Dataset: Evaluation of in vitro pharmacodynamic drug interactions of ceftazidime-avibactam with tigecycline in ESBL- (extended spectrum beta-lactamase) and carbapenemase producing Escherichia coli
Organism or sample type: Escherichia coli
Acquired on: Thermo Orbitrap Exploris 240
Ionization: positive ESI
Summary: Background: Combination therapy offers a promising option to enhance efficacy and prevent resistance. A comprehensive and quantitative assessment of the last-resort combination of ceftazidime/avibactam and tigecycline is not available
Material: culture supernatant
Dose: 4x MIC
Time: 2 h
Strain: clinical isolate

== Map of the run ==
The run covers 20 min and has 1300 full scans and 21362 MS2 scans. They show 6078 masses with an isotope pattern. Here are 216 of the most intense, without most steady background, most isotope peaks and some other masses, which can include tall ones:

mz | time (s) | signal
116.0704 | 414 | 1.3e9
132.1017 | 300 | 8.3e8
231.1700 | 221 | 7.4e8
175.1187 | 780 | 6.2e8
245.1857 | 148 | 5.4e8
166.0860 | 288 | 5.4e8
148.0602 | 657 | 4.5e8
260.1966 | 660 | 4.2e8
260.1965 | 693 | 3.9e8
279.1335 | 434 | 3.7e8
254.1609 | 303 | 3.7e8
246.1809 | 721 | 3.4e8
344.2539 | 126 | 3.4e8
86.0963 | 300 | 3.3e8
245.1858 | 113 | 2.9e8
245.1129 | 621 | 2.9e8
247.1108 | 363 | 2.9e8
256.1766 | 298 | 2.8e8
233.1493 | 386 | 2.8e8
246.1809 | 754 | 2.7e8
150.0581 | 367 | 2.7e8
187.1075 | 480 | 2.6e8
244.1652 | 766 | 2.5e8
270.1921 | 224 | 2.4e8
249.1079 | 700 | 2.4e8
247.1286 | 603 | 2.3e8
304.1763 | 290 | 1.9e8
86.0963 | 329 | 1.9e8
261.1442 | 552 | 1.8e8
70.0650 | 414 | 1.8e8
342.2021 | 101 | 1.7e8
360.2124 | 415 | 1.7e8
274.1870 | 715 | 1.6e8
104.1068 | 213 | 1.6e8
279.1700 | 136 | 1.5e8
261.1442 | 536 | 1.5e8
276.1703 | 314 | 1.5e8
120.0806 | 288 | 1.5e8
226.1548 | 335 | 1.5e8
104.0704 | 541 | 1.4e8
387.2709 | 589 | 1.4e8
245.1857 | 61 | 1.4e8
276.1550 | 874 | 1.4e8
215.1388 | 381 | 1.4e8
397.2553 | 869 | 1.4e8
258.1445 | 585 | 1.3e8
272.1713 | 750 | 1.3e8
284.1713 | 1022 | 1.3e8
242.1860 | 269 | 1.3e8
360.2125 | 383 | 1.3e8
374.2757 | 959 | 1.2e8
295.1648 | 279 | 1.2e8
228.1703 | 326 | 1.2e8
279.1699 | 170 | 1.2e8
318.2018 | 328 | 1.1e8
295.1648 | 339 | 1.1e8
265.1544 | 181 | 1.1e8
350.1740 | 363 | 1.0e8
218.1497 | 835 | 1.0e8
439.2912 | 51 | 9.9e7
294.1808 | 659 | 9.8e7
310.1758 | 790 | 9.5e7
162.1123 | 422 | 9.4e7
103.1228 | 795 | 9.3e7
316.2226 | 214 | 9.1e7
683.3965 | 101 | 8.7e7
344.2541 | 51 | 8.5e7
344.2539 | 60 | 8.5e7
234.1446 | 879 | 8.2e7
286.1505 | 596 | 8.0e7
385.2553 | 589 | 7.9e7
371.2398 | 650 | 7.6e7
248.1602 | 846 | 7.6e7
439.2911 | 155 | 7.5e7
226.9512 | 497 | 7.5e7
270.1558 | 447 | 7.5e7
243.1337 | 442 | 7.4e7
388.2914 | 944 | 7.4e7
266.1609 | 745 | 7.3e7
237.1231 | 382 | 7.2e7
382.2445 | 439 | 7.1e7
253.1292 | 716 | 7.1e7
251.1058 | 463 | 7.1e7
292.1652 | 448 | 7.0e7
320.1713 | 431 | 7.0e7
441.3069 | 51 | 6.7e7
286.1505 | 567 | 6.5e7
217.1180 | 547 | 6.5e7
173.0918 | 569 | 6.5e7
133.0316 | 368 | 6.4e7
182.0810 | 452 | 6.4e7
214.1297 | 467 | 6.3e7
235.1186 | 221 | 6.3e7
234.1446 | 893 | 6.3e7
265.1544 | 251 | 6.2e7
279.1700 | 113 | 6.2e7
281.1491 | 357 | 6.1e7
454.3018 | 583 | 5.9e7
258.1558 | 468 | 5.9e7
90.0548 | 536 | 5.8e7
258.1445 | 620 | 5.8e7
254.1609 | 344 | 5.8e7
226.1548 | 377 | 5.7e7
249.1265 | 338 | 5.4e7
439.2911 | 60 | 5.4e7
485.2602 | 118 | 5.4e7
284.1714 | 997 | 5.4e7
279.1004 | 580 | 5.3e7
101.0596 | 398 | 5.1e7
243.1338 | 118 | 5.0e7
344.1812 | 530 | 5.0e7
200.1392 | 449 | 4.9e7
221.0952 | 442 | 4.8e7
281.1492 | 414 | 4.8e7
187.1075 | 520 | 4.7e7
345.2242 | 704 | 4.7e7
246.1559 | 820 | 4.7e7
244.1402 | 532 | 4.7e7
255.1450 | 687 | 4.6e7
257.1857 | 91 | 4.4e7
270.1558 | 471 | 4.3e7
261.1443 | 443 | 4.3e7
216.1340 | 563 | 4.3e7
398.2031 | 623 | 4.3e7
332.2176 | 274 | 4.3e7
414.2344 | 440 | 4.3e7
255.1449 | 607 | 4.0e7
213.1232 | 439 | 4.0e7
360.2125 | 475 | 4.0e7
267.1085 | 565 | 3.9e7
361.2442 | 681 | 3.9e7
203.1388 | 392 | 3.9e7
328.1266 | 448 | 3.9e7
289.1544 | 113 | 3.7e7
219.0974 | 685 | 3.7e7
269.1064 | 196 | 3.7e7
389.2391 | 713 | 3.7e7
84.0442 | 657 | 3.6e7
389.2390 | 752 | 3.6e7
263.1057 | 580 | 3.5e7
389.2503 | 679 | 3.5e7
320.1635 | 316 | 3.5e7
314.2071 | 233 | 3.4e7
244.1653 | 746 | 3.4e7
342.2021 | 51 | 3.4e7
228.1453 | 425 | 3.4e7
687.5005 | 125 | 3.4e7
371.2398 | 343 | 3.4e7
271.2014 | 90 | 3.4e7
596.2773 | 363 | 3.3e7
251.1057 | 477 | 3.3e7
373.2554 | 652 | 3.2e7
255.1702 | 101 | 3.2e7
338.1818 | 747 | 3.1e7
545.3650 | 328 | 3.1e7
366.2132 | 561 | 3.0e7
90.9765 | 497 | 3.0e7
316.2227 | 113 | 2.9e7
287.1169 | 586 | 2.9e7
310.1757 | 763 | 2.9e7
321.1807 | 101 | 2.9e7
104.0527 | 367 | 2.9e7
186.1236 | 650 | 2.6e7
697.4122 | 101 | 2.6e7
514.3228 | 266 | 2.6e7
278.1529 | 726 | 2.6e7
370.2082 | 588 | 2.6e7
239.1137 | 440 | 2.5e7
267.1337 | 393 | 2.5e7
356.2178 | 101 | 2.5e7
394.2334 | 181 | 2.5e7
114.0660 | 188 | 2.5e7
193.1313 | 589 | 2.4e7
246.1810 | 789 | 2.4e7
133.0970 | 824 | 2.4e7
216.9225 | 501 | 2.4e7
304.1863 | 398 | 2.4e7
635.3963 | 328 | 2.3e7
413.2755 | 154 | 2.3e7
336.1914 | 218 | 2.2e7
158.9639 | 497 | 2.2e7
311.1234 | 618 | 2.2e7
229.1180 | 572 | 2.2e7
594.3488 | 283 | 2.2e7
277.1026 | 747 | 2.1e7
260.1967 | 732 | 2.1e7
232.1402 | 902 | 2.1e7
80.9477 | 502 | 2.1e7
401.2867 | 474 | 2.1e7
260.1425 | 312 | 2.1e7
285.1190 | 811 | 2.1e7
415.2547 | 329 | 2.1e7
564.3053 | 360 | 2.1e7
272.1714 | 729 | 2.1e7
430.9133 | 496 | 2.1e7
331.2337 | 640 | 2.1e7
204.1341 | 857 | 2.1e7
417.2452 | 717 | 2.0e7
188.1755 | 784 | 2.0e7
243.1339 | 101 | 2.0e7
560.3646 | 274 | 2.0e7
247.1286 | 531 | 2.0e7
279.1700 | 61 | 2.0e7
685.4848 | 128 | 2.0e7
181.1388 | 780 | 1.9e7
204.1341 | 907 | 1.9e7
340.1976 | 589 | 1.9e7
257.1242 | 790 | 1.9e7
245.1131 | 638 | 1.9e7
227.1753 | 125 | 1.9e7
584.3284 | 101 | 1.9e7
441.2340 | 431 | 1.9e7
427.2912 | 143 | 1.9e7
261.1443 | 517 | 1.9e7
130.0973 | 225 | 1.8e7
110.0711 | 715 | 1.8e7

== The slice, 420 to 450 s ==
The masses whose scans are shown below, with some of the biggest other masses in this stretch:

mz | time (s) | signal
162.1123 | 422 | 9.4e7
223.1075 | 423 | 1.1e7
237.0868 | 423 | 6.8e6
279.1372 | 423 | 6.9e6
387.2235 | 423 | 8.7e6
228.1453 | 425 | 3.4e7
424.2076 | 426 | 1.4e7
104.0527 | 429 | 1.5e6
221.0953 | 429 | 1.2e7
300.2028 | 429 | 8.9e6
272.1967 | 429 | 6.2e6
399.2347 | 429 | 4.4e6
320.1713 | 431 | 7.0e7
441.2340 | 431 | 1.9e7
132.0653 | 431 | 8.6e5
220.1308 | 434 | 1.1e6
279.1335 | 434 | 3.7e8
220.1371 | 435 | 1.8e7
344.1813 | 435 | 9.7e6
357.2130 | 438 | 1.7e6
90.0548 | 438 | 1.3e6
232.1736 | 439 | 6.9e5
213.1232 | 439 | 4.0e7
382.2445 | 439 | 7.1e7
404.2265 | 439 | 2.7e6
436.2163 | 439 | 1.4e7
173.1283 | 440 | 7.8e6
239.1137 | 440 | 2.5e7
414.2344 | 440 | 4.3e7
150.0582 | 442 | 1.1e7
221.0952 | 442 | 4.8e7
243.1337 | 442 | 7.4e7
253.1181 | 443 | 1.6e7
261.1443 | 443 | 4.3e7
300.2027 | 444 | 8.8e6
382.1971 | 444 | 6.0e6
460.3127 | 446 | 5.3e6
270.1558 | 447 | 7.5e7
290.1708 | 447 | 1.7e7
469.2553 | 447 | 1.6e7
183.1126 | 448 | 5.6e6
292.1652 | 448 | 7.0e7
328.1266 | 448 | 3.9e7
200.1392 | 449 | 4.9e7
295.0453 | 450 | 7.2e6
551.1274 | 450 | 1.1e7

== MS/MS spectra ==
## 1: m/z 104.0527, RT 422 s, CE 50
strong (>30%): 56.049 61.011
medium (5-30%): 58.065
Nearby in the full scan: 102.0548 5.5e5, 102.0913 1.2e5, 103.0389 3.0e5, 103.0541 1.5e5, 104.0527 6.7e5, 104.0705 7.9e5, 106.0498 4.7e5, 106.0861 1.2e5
C4H10NS+; most likely C4H9NS as [M+H]+. No structure assigned.
Peak formulas, by exact mass: 56.049 C3H6N+ loss of CH4S; 58.065 C3H8N+ loss of CH2S; 61.011 C2H5S+ loss of C2H5N
Chance of each structure for C4H9NS [M+H]+: CSCCC=N (in silico) 17%; 1-(methylsulfanylmethyl)aziridine, CSCN1CC1 10%; N-(methylsulfanylmethyl)ethenamine, C=CNCSC 5%; something else 68%

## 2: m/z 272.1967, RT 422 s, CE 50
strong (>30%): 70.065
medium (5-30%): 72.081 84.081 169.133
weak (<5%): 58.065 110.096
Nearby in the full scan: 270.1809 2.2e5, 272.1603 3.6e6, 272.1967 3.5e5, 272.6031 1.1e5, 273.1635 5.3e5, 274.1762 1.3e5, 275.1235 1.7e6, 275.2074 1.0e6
C13H26N3O3+; most likely C13H25N3O3 as [M+H]+. No structure assigned.
Peak formulas, by exact mass: 58.065 C3H8N+; 70.065 C4H8N+; 72.081 C4H10N+; 84.081 C5H10N+; 110.096 C7H12N+; 169.133 C9H17N2O+

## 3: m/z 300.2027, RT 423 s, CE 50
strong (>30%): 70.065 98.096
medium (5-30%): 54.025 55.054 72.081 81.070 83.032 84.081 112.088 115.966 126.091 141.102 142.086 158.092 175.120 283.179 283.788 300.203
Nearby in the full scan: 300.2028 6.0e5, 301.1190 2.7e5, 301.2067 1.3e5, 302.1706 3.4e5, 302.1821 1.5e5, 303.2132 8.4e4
C13H26N5O3+; most likely C13H25N5O3 as [M+H]+. No structure assigned.
Peak formulas, by exact mass: 55.054 C4H7+; 70.065 C4H8N+; 72.081 C4H10N+; 81.070 C6H9+; 84.081 C5H10N+; 98.096 C6H12N+; 126.091 C7H12NO+; 141.102 C7H13N2O+; 142.086 C7H12NO2+; 158.092 C6H12N3O2+; 300.203 precursor

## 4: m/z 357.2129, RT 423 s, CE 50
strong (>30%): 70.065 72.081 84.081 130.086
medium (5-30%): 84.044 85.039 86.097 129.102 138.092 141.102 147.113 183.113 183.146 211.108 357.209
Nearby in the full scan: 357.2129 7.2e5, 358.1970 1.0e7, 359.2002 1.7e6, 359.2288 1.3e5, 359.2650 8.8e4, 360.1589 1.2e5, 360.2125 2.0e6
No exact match. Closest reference: PyroGlu-Pro-Lys, NCCCCC(NC(=O)C1CCCN1C(=O)C1CCC(=O)N1)C(=O)O ([M+H]+ 355.1976), shifted by +2.0157 (+H2). 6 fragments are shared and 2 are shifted. That gives C16H28N4O5 ([M+H]+). Suggests two more hydrogens (a reduced form). Treat the relationship as a lead only.
Peak formulas, by exact mass: 70.065 C4H8N+; 72.081 C4H10N+; 84.044 C4H6NO+; 84.081 C5H10N+; 86.097 C5H12N+; 129.102 C6H13N2O+; 130.086 C6H12NO2+; 147.113 C6H15N2O2+; 183.113 C9H15N2O2+; 211.108 C10H15N2O3+; 357.209 precursor

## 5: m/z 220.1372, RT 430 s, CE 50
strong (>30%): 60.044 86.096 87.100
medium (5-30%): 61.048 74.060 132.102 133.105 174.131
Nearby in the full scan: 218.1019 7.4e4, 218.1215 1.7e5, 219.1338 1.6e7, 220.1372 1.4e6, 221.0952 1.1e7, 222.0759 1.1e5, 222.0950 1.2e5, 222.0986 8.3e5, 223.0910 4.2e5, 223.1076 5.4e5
Tentatively Leu-Ser, CC(C)CC(N)C(=O)NC(CO)C(=O)O or a related isomer (C9H18N2O4, [M+H]+). The selected precursor is its M+1 isotope peak.

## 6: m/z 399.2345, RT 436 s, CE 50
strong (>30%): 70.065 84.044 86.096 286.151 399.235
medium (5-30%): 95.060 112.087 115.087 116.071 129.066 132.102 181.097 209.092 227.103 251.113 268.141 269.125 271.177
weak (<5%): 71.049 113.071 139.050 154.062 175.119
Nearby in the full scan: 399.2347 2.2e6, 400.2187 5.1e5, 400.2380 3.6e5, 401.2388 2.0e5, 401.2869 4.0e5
Likely magnesium adduct ion: MgC18H35N2O6+.

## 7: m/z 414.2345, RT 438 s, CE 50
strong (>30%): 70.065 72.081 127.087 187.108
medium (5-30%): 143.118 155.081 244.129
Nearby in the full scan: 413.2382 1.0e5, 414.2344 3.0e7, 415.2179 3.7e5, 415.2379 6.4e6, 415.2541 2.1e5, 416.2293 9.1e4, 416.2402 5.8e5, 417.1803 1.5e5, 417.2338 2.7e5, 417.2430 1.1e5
Tentatively CC(N)C(=O)NC(C(=O)NCC(=O)N1CCCC1C(=O)NC(C)C(=O)O)C(C)C or a related isomer (C18H31N5O6, [M+H]+).
Peak formulas, by exact mass: 70.065 C4H8N+; 72.081 C4H10N+; 127.087 C6H11N2O+; 143.118 C7H15N2O+; 155.081 C7H11N2O2+; 187.108 C8H15N2O3+; 244.129 C10H18N3O4+
Chance of each structure for C18H31N5O6 [M+H]+: CC(N)C(=O)NC(C(=O)NCC(=O)N1CCCC1C(=O)NC(C)C(=O)O)C(C)C 39%; CC(NC(=O)C1CCCN1C(=O)CNC(=O)C(C)NC(=O)C(N)C(C)C)C(=O)O (in silico) 3%; something else 58%

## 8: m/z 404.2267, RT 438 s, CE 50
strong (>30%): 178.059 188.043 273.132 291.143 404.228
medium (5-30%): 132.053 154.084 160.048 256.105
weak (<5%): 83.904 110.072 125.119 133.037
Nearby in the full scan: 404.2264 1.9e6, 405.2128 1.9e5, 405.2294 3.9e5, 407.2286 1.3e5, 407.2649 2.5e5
Tentatively CCC(C)C(NC(=O)C(Cc1cnc[nH]1)NC(=O)C(N)CC(C)C)C(=O)O or a related isomer (C18H31N5O4, [M+Na]+).
Peak formulas, by exact mass: 110.072 C5H8N3+; 132.053 C5H7N3Na+; 133.037 C5H6N2NaO+; 154.084 C6H13NNaO2+; 160.048 C6H7N3NaO+; 178.059 C6H9N3NaO2+; 188.043 C7H7N3NaO2+; 256.105 C12H15N3NaO2+; 273.132 C12H18N4NaO2+; 291.143 C12H20N4NaO3+; 404.228 precursor

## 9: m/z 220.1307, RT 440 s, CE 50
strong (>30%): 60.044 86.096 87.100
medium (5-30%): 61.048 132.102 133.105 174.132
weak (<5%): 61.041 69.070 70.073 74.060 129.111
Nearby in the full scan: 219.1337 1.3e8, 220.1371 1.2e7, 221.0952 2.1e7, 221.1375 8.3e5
By mass alone: 132.102 C6H14NO2+, 86.096 C5H12N+, 60.044 C2H6NO+. No formula scored well. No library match. The spectrum may be mixed.

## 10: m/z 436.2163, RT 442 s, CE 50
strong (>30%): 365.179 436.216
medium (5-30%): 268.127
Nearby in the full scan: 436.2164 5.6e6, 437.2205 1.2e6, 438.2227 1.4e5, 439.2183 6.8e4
Appears at about the same time as scan 7, and together they fit one molecule, C18H31N5O6, as [M+H]+ there and [M+Na]+ here. Tentatively CC(N)C(=O)NC(C(=O)NCC(=O)N1CCCC1C(=O)NC(C)C(=O)O)C(C)C or a related isomer (C18H31N5O6, [M+Na]+).
Peak formulas, by exact mass: 268.127 C10H19N3NaO4+; 365.179 C15H26N4NaO5+ loss of C3H5NO; 436.216 precursor
Chance of each structure for C18H31N5O6 [M+Na]+: CC(N)C(=O)NC(C(=O)NCC(=O)N1CCCC1C(=O)NC(C)C(=O)O)C(C)C 25%; something else 75%

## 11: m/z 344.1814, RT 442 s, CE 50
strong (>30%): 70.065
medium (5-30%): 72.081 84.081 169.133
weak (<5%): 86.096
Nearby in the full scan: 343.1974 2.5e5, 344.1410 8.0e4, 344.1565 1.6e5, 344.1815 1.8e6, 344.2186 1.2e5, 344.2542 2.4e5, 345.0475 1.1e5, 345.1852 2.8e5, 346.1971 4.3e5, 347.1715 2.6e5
[M+H]+ of C15H25N3O6; probably Pro-Val-Glu, CC(C)C(NC(=O)C1CCCN1)C(=O)NC(CCC(=O)O)C(=O)O or a near isomer.
Peak formulas, by exact mass: 70.065 C4H8N+; 72.081 C4H10N+; 84.081 C5H10N+; 86.096 C5H12N+; 169.133 C9H17N2O+

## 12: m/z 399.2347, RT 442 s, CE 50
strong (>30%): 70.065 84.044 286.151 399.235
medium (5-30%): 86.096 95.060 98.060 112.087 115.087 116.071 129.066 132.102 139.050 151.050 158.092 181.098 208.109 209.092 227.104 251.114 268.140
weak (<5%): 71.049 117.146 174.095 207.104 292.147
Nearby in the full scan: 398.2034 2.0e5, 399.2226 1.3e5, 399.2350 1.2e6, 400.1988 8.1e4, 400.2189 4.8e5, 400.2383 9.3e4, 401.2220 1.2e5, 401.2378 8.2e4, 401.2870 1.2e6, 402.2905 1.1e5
Tentatively Pyroglutamylisoleucylarginine, CCC(C)C(NC(=O)C1CCC(=O)N1)C(=O)NC(CCCN=C(N)N)C(=O)O or a related isomer (C17H30N6O5, [M+H]+).
Peak formulas, by exact mass: 70.065 C4H8N+; 71.049 C4H7O+; 84.044 C4H6NO+; 86.096 C5H12N+; 95.060 C5H7N2+; 98.060 C5H8NO+; 112.087 C5H10N3+; 115.087 C5H11N2O+; 116.071 C5H10NO2+; 129.066 C5H9N2O2+; 132.102 C6H14NO2+; 139.050 C6H7N2O2+; 151.050 C7H7N2O2+; 158.092 C6H12N3O2+; 209.092 C10H13N2O3+; 251.114 C11H15N4O3+; 268.140 C11H18N5O3+; 286.151 C11H20N5O4+; 399.235 precursor

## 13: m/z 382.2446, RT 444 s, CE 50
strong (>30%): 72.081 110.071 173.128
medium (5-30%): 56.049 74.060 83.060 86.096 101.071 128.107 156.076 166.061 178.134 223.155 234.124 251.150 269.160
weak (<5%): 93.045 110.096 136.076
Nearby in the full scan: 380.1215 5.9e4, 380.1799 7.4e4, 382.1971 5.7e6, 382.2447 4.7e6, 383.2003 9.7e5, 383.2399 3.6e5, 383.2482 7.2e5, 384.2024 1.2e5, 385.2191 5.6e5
Comes out with scan 8, and together they fit one molecule, C18H31N5O4, as [M+Na]+ there and [M+H]+ here. From this scan alone: Tentatively CCC(C)C(N)C(=O)NC(Cc1cnc[nH]1)C(=O)NC(CC(C)C)C(=O)O or a related isomer (C18H31N5O4, [M+H]+). The spectrum may be mixed.
Peak formulas, by exact mass: 56.049 C3H6N+; 72.081 C4H10N+; 74.060 C3H8NO+; 83.060 C4H7N2+; 86.096 C5H12N+; 93.045 C5H5N2+; 101.071 C4H9N2O+; 110.071 C5H8N3+; 110.096 C7H12N+; 128.107 C7H14NO+; 136.076 C8H10NO+; 156.076 C6H10N3O2+; 166.061 C7H8N3O2+; 173.128 C8H17N2O2+; 178.134 C10H16N3+; 223.155 C11H19N4O+; 234.124 C12H16N3O2+; 251.150 C12H19N4O2+; 269.160 C12H21N4O3+

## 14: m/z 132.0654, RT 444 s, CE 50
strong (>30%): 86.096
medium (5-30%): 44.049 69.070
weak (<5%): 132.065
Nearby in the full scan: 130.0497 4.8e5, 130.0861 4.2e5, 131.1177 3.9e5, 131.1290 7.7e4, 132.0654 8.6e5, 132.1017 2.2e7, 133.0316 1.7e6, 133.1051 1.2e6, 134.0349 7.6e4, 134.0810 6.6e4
The ion is C5H10NO3+. Much of the strong signal is not assigned to this ion. The spectrum may be mixed.

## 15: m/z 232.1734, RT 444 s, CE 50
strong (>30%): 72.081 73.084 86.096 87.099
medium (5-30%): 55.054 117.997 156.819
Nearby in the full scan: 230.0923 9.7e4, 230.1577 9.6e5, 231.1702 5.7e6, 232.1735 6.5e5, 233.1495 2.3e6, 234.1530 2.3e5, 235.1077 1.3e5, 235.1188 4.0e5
Tentatively ValylIsoleucine, CCC(C)C(NC(=O)C(N)C(C)C)C(=O)O or a related isomer (C11H22N2O3, [M+H]+). The selected precursor is its M+1 isotope peak.

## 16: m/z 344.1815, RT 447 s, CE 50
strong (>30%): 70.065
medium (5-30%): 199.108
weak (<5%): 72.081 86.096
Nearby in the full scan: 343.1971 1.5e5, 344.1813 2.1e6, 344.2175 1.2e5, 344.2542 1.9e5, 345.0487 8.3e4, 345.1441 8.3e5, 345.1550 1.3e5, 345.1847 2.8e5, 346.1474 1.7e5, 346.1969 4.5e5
Tentatively Pro-Glu-Val, CC(C)C(NC(=O)C(CCC(=O)O)NC(=O)C1CCCN1)C(=O)O or a related isomer (C15H25N3O6, [M+H]+). Likely class: Carboxylic acids and derivatives.
Peak formulas, by exact mass: 70.065 C4H8N+; 72.081 C4H10N+; 86.096 C5H12N+; 199.108 C9H15N2O3+

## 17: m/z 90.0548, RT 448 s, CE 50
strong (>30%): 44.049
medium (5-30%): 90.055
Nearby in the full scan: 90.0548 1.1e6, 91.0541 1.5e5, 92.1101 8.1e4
C3H8NO2+; most likely C3H7NO2 as [M+H]+. No structure assigned. This scan alone may not settle the call.
Peak formulas, by exact mass: 44.049 C2H6N+ loss of CH2O2; 90.055 precursor
Chance of each structure for C3H7NO2 [M+H]+: Sarcosine, CNCC(=O)O 33%; something else 67%

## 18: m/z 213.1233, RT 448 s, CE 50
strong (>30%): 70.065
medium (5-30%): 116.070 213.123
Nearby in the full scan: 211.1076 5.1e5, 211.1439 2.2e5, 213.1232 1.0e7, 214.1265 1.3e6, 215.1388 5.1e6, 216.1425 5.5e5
Tentatively Pro-Pro, O=C(O)C1CCCN1C(=O)C1CCCN1 or a related isomer (C10H16N2O3, [M+H]+).
Peak formulas, by exact mass: 70.065 C4H8N+; 116.070 C5H10NO2+ loss of C5H7NO; 213.123 precursor

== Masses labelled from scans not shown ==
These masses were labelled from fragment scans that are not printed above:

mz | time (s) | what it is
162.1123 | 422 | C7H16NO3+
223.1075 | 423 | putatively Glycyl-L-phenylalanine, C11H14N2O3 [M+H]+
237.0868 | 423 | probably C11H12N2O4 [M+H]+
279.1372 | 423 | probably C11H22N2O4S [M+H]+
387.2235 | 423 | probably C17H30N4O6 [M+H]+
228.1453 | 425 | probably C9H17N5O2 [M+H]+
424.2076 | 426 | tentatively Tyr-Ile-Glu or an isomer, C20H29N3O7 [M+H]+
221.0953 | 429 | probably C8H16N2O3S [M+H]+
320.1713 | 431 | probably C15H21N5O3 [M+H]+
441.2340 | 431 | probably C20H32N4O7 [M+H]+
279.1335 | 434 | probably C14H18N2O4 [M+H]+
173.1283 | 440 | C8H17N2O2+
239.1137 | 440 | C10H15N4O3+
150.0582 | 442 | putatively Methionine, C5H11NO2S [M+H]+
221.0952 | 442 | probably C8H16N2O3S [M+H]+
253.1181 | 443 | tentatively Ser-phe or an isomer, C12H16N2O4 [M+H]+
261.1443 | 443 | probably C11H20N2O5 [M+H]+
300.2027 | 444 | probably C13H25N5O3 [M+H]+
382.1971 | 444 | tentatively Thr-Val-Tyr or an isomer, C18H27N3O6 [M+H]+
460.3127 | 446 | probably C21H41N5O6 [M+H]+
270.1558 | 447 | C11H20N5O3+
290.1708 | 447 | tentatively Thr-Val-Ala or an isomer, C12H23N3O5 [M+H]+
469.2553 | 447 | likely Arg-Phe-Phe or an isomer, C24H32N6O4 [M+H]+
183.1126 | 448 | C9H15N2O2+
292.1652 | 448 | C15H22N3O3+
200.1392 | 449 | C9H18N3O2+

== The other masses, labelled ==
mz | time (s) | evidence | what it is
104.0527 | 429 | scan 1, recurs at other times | probably C4H9NS [M+H]+ (perhaps background, or a peak's tail)
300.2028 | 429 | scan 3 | probably C13H25N5O3 [M+H]+
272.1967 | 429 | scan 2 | probably C13H25N3O3 [M+H]+
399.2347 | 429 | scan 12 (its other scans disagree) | tentatively Pyroglutamylisoleucylarginine or an isomer, C17H30N6O5 [M+H]+
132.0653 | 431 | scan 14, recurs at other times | probably C5H10NO3+ (the spectrum may be mixed) (perhaps background, or a peak's tail)
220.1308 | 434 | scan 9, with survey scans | probably an isotope peak of 219.1337
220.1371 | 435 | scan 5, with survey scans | probably an isotope peak of 219.1337
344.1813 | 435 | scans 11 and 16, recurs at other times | likely Pro-Val-Glu or an isomer, C15H25N3O6 [M+H]+ (perhaps background, or a peak's tail)
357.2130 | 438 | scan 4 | probably C16H28N4O5 [M+H]+
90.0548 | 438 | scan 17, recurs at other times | probably C3H7NO2 [M+H]+ (perhaps background, or a peak's tail)
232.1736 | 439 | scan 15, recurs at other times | perhaps an isotope peak of C11H23N2O3+ (perhaps background, or a peak's tail)
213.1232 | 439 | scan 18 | tentatively Pro-Pro or an isomer, C10H16N2O3 [M+H]+
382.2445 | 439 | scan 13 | tentatively CCC(C)C(N)C(=O)NC(Cc1cnc[nH]1)C(=O)NC(CC(C)C)C(=O)O or an isomer, C18H31N5O4 [M+H]+ (the spectrum may be mixed)
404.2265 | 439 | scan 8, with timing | tentatively CCC(C)C(NC(=O)C(Cc1cnc[nH]1)NC(=O)C(N)CC(C)C)C(=O)O or an isomer, C18H31N5O4 [M+Na]+, though it may just be [M+Na]+ of the molecule that gives 382.2445 (C18H31N5O4)
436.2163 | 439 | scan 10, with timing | probably [M+Na]+ of the molecule that gives 414.2344 (C18H31N5O6)
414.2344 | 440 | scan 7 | tentatively CC(N)C(=O)NC(C(=O)NCC(=O)N1CCCC1C(=O)NC(C)C(=O)O)C(C)C or an isomer, C18H31N5O6 [M+H]+
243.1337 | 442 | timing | probably [M+H-H2O]+ of the molecule that gives 261.1443 (C11H20N2O5)
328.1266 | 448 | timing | probably [M+K]+ of the molecule that gives 290.1708 (tentatively Thr-Val-Ala or an isomer)
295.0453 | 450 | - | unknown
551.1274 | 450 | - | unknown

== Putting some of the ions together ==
- At 440 s, 2 masses probably come from one molecule, tentatively CC(N)C(=O)NC(C(=O)NCC(=O)N1CCCC1C(=O)NC(C)C(=O)O)C(C)C or an isomer (C18H31N5O6): 414.2344 [M+H]+ and 436.2163 [M+Na]+.
- At 443 s, 2 masses probably come from one molecule, C11H20N2O5: 261.1443 [M+H]+ and 243.1337 [M+H-H2O]+.
- At 447 s, 2 masses probably come from one molecule, tentatively Thr-Val-Ala or an isomer (C12H23N3O5): 290.1708 [M+H]+ and 328.1266 [M+K]+.